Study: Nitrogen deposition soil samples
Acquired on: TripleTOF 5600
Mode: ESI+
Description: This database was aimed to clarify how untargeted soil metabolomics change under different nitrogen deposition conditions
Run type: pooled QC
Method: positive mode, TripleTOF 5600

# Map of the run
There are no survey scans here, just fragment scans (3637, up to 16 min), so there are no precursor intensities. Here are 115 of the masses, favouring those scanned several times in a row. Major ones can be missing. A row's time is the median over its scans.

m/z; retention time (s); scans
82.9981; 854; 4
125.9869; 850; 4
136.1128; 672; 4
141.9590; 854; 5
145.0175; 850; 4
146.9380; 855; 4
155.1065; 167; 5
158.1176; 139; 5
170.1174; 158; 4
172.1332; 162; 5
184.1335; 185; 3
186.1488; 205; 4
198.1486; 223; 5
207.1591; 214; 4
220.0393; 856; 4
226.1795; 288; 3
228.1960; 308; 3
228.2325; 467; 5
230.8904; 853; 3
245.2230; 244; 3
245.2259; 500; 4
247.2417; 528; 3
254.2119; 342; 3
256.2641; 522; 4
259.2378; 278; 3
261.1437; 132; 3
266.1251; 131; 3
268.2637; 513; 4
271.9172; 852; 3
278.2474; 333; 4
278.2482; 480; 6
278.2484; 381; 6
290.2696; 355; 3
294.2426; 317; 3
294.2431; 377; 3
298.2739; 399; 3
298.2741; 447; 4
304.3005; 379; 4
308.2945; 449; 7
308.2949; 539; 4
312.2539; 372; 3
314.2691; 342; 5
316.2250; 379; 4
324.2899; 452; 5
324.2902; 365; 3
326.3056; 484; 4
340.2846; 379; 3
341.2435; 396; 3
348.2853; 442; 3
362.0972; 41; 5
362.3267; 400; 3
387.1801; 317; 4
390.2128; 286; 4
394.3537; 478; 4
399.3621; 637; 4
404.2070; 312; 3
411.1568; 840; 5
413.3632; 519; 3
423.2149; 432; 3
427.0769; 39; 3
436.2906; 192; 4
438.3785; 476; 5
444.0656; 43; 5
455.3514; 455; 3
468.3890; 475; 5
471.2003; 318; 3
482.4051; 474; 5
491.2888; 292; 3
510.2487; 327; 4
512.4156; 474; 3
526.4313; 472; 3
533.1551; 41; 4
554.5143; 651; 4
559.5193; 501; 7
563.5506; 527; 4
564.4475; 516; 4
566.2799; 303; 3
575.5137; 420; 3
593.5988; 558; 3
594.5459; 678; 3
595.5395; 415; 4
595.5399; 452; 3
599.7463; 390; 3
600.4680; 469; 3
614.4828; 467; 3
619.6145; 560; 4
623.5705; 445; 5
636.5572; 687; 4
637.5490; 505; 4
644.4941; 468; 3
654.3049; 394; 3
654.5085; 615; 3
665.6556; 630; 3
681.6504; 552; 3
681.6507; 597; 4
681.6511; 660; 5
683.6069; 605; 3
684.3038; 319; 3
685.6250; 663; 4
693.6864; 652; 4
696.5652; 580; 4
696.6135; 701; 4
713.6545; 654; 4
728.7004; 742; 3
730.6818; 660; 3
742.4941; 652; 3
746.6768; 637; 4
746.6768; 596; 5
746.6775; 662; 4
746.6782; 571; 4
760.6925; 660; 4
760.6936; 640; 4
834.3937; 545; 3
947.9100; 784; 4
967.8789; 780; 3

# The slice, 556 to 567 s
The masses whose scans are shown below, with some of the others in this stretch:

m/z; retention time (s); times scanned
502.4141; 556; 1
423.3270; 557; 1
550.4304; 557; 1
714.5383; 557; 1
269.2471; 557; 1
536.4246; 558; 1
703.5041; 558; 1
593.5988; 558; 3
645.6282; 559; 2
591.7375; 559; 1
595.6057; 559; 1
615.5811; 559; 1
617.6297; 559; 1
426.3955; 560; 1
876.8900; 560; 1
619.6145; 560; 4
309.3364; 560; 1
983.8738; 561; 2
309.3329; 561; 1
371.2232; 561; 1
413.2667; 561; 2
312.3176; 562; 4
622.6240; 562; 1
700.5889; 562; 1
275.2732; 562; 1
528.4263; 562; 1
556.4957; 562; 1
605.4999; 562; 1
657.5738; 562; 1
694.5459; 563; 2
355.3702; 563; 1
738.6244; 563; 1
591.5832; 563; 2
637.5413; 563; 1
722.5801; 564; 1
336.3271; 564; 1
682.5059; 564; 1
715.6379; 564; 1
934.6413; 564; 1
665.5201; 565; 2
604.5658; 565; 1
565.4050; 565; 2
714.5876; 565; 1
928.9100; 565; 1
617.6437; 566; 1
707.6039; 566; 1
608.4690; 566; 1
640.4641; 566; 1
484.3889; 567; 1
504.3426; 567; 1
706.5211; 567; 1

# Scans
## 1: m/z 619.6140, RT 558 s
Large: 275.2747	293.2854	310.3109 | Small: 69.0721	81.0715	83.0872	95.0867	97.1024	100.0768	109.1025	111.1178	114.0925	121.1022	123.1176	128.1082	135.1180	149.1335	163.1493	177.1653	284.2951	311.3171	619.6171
Composition C40H79N2O2+; not identified further.
Assigned peaks:
  95.0867 C7H11+
  97.1024 C7H13+
  109.1025 C8H13+
  111.1178 C8H15+
  121.1022 C9H13+
  135.1180 C10H15+
  149.1335 C11H17+
  163.1493 C12H19+
  275.2747 C20H35+
  284.2951 C18H38NO+
  293.2854 C20H37O+
  310.3109 C20H40NO+
  619.6171 C40H79N2O2+ (precursor)

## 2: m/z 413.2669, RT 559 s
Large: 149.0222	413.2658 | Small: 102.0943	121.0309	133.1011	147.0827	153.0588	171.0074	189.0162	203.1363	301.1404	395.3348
C24H38NaO4+; most likely C24H38O4 as [M+Na]+. No structure assigned. Likely class: Benzene and substituted derivatives.
Assigned peaks:
  133.1011 C10H13+
  149.0222 C6H6NaO3+
  189.0162 C8H6NaO4+
  301.1404 C16H22NaO4+
  413.2658 C24H38NaO4+ (precursor)

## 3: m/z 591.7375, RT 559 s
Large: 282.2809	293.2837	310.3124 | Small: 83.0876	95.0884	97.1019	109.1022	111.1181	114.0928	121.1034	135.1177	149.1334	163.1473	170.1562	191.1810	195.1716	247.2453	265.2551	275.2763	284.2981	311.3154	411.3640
Small ions: 149.1334 C11H17+, 135.1177 C10H15+, 97.1019 C7H13+. Formula: undetermined. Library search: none.

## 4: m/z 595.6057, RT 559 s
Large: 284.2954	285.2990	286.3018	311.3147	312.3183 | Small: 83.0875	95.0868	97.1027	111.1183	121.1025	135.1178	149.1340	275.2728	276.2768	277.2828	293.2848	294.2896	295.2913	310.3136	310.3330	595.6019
Tentative composition C38H77N2O2+. The selected precursor is its M+2 isotope peak.

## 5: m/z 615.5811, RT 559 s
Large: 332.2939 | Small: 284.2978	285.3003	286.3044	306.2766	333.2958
C38H76N2NaO2+; most likely C38H76N2O2 as [M+Na]+. No structure assigned. Another ion of the same compound would help confirm this.
Assigned peaks:
  306.2766 C18H37NNaO+

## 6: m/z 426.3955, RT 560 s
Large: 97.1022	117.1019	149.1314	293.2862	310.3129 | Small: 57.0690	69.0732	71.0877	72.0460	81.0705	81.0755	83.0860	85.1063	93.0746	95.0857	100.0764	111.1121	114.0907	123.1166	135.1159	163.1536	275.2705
C26H52NO3+; most likely C26H51NO3 as [M+H]+. No structure assigned.
Assigned peaks:
  57.0690 C4H9+
  81.0705 C6H9+
  83.0860 C6H11+
  95.0857 C7H11+
  97.1022 C7H13+
  114.0907 C6H12NO+
  123.1166 C9H15+
  135.1159 C10H15+
  149.1314 C11H17+
  293.2862 C20H37O+
  310.3129 C20H40NO+

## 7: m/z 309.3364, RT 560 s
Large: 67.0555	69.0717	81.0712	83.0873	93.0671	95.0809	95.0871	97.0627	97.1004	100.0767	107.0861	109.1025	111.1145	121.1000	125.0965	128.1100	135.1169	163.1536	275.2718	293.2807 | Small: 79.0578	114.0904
Small ions: 109.1025 C8H13+, 107.0861 C8H11+, 100.0767 C5H10NO+, 97.1004 C7H13+, 81.0712 C6H9+, 67.0555 C5H7+. Formula: undetermined. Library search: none.

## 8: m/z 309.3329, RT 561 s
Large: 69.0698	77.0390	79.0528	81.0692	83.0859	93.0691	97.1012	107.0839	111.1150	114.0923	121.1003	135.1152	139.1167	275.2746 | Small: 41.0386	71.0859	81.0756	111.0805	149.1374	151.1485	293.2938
Small ions: 97.1012 C7H13+, 83.0859 C6H11+, 77.0390 C6H5+, 69.0698 C5H9+, 41.0386 C3H5+. Formula: undetermined. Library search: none.

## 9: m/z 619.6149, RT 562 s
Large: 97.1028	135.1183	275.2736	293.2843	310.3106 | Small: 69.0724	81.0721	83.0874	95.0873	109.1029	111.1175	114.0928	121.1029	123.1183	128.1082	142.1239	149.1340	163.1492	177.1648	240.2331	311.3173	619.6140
Composition C40H79N2O2+; not identified further.
Assigned peaks:
  111.1175 C8H15+
  128.1082 C7H14NO+
  142.1239 C8H16NO+
  163.1492 C12H19+
  177.1648 C13H21+
  240.2331 C15H30NO+
  275.2736 C20H35+
  293.2843 C20H37O+
  310.3106 C20H40NO+
  619.6140 C40H79N2O2+ (precursor)

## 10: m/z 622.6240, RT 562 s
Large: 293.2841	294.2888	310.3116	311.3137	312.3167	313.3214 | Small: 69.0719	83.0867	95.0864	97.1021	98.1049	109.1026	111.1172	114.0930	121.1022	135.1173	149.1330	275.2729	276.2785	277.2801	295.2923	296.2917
Small ions: 149.1330 C11H17+, 135.1173 C10H15+, 121.1022 C9H13+, 97.1021 C7H13+, 95.0864 C7H11+, 83.0867 C6H11+. Formula: undetermined. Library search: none.

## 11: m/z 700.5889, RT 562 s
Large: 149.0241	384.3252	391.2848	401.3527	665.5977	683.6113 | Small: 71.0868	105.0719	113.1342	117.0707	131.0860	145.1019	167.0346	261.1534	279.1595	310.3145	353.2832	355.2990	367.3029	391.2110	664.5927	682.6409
Tentative composition C44H78NO5+.
Assigned peaks:
  149.0241 C8H5O3+
  167.0346 C8H7O4+
  279.1595 C16H23O4+
  355.2990 C25H39O+
  384.3252 C26H42NO+
  391.2848 C24H39O4+

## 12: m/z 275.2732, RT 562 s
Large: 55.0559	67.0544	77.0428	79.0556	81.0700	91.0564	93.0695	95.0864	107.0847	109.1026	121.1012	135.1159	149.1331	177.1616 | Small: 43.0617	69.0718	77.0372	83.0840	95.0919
Small ions: 149.1331 C11H17+, 121.1012 C9H13+, 95.0864 C7H11+, 81.0700 C6H9+, 67.0544 C5H7+. Formula: undetermined. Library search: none.

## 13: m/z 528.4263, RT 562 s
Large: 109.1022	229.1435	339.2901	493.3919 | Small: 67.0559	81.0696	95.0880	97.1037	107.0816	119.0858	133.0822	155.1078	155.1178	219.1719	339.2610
C30H58NO6+; most likely C30H54O6 as [M+NH4]+. No structure assigned. Likely class: Glycerolipids.
Assigned peaks:
  109.1022 C8H13+
  119.0858 C9H11+
  155.1078 C9H15O2+
  229.1435 C12H21O4+
  339.2901 C21H39O3+
  493.3919 C30H53O5+

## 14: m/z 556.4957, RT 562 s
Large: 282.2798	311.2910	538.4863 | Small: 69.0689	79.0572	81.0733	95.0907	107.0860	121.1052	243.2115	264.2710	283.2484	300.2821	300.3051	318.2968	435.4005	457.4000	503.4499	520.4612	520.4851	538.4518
C33H66NO5+; most likely C33H65NO5 as [M+H]+. No structure assigned.
Assigned peaks:
  107.0860 C8H11+
  243.2115 C18H27+
  264.2710 C18H34N+
  282.2798 C18H36NO+
  503.4499 C33H59O3+
  538.4863 C33H64NO4+

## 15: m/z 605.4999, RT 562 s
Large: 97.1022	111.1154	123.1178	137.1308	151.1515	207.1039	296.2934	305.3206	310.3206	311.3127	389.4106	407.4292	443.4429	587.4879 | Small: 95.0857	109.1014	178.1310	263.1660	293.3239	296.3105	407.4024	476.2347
Tentative composition C34H69O8+. A better scan would help confirm this.

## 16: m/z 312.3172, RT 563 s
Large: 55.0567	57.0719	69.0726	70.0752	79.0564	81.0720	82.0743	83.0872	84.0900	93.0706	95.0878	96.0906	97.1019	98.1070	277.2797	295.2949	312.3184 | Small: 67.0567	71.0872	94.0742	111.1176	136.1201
Precursor loses H2O + NH3 to 277.2797. Small ions: 111.1176 C8H15+, 97.1019 C7H13+, 93.0706 C7H9+. Formula: undetermined. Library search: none.

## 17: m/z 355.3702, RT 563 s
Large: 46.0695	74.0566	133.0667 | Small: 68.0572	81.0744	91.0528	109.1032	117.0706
Tentative composition C22H47N2O+. A better scan would help confirm this. Much of the strong signal is not assigned to this ion.

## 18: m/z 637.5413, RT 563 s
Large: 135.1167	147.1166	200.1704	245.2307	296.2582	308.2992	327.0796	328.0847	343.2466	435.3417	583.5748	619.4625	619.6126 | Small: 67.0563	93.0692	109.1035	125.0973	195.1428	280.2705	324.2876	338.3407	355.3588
Tentative composition C39H73O6+.

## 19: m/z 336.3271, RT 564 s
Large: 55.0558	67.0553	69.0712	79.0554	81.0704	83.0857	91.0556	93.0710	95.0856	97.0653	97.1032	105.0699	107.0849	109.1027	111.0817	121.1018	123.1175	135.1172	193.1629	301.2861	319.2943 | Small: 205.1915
Composition C22H42NO+; not identified further.
Assigned peaks:
  67.0553 C5H7+
  69.0712 C5H9+
  79.0554 C6H7+
  81.0704 C6H9+
  83.0857 C6H11+
  93.0710 C7H9+
  95.0856 C7H11+
  97.0653 C6H9O+
  105.0699 C8H9+
  107.0849 C8H11+
  111.0817 C7H11O+
  121.1018 C9H13+
  123.1175 C9H15+
  135.1172 C10H15+

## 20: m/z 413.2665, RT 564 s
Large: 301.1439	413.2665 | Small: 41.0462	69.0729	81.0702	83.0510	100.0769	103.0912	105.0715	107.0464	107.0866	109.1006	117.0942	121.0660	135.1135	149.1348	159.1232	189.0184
Composition C24H38NaO4+; not identified further.

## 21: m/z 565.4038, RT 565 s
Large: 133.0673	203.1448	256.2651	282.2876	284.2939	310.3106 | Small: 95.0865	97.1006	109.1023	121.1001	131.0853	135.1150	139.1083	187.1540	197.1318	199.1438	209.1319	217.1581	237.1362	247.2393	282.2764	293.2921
Tentative composition C40H53O2+. Much of the strong signal is not assigned to this ion.

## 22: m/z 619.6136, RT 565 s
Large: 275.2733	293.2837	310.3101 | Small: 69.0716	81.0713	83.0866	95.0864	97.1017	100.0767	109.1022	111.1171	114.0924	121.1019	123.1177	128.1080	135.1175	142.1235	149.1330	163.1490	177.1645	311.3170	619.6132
Composition C40H79N2O2+; not identified further.
Assigned peaks:
  83.0866 C6H11+
  95.0864 C7H11+
  97.1017 C7H13+
  100.0767 C5H10NO+
  109.1022 C8H13+
  111.1171 C8H15+
  114.0924 C6H12NO+
  121.1019 C9H13+
  123.1177 C9H15+
  128.1080 C7H14NO+
  135.1175 C10H15+
  142.1235 C8H16NO+
  149.1330 C11H17+
  163.1490 C12H19+
  177.1645 C13H21+
  275.2733 C20H35+
  293.2837 C20H37O+
  310.3101 C20H40NO+
  619.6132 C40H79N2O2+ (precursor)

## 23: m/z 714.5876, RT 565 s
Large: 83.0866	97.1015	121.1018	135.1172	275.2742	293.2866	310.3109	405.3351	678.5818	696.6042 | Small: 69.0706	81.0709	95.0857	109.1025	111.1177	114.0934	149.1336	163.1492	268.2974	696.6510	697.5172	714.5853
Tentative composition C41H80NO8+.
Assigned peaks:
  69.0706 C5H9+
  81.0709 C6H9+
  83.0866 C6H11+
  95.0857 C7H11+
  97.1015 C7H13+
  109.1025 C8H13+
  111.1177 C8H15+
  121.1018 C9H13+
  135.1172 C10H15+
  149.1336 C11H17+
  163.1492 C12H19+
  275.2742 C20H35+
  310.3109 C20H40NO+
  714.5853 C41H80NO8+ (precursor)

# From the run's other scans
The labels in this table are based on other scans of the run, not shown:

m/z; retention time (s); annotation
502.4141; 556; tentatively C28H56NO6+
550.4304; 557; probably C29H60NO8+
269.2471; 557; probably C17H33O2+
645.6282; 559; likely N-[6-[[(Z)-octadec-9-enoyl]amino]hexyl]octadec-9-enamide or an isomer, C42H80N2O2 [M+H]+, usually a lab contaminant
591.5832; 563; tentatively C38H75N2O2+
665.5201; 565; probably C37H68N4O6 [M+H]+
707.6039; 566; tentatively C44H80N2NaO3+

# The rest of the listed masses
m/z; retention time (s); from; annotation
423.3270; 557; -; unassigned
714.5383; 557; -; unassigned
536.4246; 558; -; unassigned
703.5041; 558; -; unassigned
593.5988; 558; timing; probably [M+H]+ of the molecule that gives 615.5811 (C38H76N2O2)
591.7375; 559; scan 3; unassigned
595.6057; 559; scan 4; perhaps an isotope peak of C38H77N2O2+
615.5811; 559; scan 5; probably C38H76N2O2 [M+Na]+
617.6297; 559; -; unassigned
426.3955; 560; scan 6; probably C26H51NO3 [M+H]+
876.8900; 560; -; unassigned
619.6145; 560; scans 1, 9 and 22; C40H79N2O2+
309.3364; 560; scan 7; unassigned
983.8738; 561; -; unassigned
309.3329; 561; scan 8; unassigned
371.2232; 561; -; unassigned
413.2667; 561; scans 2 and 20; probably C24H38O4 [M+Na]+
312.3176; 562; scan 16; unassigned
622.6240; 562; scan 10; unassigned
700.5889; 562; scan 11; tentatively C44H78NO5+
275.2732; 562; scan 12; unassigned
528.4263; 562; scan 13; probably C30H54O6 [M+NH4]+
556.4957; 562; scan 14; probably C33H65NO5 [M+H]+
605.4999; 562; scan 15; tentatively C34H69O8+
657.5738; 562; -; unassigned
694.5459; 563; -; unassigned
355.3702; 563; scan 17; tentatively C22H47N2O+ (the spectrum may be mixed)
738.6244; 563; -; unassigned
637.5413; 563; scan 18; tentatively C39H73O6+
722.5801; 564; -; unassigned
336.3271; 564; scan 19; C22H42NO+
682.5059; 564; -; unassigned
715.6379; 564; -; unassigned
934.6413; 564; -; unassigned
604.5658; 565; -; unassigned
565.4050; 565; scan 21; tentatively C40H53O2+ (the spectrum may be mixed)
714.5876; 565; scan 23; tentatively C41H80NO8+
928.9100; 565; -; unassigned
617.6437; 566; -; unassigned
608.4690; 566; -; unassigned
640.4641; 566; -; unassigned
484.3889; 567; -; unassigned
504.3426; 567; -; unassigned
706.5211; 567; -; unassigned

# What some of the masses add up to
- At 559 s, 2 masses probably come from one molecule, C38H76N2O2: 615.5811 [M+Na]+ and 593.5988 [M+H]+.